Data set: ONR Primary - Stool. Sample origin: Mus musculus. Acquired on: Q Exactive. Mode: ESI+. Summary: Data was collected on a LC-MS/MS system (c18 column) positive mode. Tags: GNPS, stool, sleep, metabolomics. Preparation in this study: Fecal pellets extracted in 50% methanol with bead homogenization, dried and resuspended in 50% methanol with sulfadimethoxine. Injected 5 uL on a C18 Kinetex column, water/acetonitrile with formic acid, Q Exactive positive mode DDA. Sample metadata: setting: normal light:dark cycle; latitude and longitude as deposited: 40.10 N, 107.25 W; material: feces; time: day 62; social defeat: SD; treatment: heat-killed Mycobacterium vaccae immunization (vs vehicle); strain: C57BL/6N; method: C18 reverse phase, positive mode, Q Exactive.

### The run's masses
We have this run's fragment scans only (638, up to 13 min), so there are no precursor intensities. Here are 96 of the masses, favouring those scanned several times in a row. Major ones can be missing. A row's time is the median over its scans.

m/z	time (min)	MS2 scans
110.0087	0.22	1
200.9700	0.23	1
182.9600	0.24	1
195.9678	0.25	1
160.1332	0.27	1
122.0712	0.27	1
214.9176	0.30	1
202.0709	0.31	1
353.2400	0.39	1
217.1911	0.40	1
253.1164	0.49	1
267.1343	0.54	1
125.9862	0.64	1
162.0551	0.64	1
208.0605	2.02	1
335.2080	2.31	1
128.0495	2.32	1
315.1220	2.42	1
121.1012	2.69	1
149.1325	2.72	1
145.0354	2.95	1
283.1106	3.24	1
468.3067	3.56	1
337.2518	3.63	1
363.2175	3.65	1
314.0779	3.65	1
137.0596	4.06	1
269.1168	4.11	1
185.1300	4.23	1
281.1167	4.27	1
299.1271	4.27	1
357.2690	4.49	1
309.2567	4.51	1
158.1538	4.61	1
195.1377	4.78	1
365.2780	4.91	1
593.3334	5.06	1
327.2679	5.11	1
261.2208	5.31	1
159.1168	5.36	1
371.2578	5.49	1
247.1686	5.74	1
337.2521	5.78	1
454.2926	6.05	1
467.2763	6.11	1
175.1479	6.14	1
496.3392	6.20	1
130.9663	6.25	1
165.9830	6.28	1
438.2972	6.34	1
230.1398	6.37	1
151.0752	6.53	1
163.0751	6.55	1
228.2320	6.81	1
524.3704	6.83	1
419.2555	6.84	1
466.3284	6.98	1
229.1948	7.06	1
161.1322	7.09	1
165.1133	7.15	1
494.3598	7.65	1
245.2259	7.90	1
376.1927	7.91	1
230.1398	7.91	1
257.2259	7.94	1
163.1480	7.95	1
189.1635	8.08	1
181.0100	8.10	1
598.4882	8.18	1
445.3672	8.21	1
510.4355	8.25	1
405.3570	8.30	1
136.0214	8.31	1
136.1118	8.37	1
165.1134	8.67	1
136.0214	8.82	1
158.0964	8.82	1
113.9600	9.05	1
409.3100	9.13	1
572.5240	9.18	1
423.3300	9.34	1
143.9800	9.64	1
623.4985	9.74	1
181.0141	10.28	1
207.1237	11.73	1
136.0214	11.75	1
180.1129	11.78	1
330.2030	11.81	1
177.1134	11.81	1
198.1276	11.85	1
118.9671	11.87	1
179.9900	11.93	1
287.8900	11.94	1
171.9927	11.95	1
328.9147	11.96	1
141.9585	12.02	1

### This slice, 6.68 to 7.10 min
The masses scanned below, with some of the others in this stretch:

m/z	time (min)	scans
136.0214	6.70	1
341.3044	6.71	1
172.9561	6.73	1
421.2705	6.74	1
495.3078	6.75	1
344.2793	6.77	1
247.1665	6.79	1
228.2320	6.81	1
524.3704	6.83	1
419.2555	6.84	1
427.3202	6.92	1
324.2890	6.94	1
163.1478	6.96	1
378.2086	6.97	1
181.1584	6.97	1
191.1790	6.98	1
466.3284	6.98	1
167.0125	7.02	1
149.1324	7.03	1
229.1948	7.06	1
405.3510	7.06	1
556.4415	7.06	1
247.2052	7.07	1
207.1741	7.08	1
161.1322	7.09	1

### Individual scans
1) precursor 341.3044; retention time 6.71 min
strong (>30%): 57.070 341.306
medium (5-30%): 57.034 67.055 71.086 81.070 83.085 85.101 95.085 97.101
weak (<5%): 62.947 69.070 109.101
Composition C21H41O3+; not identified further. Likely class: Glycerolipids. Possibly formed in the source.

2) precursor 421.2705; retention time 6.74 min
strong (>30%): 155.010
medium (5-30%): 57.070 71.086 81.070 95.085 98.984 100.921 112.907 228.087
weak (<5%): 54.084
Tentative composition C21H42O6P+.
Chance of each structure for C21H41O6P [M+H]+:
- CPA(18:0/0:0), CCCCCCCCCCCCCCCCCC(=O)OCC1COP(=O)(O)O1 0.26
- something else 0.74

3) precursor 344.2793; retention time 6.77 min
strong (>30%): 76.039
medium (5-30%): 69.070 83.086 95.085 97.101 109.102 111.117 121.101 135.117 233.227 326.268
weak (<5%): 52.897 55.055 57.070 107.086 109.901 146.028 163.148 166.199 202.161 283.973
Composition C19H38NO4+; not identified further. Likely class: Carboxylic acids and derivatives.

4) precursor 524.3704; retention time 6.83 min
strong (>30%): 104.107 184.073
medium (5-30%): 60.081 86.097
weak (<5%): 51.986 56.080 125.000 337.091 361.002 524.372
Fragments are those of a lysophosphatidylcholine. Mass fits LPC 18:0, C26H54NO7P, as [M+H]+.

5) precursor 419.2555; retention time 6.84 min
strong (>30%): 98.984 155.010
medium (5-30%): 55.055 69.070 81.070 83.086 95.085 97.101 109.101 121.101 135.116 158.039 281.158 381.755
Composition C21H40O6P+; not identified further.

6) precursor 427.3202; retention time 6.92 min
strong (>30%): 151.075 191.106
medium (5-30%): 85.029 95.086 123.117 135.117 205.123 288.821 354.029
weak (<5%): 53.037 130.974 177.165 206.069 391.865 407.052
Composition C28H43O3+; not identified further.
Chance of each structure for C28H42O3 [M+H]+:
- 13'-Hydroxy-gamma-tocotrienol, CC(=CCCC(C)=CCCC(C)=CCCC1(C)CCc2cc(O)c(C)c(C)c2O1)CO 0.23
- CC(C)=CCCC(C)=CCCC(C)=CCCC(C)(O)CCC1=CC(=O)C(C)=C(C)C1=O 0.05
- CC(C)=CCCC(C)=CCCC(C)=CCCC1(C)CCc2c(C)c(OO)cc(C)c2O1 0.04
- CC(C)=CCCC(C)=CCCC(C)=CCCC1(C)CCc2cc(OO)c(C)c(C)c2O1 0.04
- something else 0.64

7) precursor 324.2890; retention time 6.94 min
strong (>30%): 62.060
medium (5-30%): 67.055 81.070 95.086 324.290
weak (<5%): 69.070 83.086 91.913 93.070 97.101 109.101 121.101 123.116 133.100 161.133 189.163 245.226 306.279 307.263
[M+H]+ of NAE 18:2, C20H37NO2.

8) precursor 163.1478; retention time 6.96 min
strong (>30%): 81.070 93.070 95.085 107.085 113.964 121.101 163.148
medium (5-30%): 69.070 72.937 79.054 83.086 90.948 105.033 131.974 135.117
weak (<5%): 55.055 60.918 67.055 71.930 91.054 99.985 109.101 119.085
Composition C12H19+; not identified further.

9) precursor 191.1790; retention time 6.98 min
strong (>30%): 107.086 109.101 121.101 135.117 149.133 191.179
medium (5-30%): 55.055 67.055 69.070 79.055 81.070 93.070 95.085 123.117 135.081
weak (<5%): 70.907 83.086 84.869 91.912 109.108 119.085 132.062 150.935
Composition C14H23+; not identified further.

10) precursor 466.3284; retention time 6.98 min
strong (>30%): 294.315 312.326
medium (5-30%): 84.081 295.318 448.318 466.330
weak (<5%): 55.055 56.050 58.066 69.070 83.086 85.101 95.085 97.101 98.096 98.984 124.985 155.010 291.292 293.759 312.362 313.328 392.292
C23H49NO6P+; most likely C23H48NO6P as [M+H]+. No structure assigned. Likely class: Glycerophospholipids.
Chance of each structure for C23H48NO6P [M+H]+:
- CCCCCCCCC=CCCCCCCCCNCCOP(=O)(O)OCC(O)CO (in silico) 0.09
- something else 0.91

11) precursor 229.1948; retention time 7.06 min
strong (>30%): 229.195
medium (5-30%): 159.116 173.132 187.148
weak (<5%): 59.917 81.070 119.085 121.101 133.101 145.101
Composition C17H25+; not identified further.

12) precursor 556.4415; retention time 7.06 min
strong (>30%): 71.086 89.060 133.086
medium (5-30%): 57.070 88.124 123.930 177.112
Tentatively Octaethylene glycol monododecyl ether, CCCCCCCCCCCCOCCOCCOCCOCCOCCOCCOCCOCCO or a related isomer (C28H58O9, [M+NH4]+). Likely class: Organooxygen compounds.

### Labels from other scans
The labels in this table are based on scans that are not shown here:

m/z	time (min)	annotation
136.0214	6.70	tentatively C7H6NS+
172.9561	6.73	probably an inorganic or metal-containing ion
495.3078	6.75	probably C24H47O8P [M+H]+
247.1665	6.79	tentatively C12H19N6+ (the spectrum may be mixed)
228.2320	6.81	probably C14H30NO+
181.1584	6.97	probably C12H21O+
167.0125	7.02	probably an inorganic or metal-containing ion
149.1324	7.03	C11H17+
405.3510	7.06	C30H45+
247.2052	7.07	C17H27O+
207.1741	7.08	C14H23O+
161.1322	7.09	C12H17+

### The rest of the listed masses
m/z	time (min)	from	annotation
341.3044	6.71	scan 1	C21H41O3+
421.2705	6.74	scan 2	tentatively C21H42O6P+
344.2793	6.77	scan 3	C19H38NO4+
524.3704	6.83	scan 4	LPC 18:0, C26H54NO7P [M+H]+
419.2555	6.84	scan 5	C21H40O6P+
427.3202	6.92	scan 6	C28H43O3+
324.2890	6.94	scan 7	NAE 18:2, C20H37NO2 [M+H]+
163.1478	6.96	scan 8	C12H19+
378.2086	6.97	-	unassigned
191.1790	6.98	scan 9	C14H23+
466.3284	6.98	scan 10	probably C23H48NO6P [M+H]+
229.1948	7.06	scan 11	C17H25+
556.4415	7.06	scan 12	tentatively Octaethylene glycol monododecyl ether or an isomer, C28H58O9 [M+NH4]+, usually a lab contaminant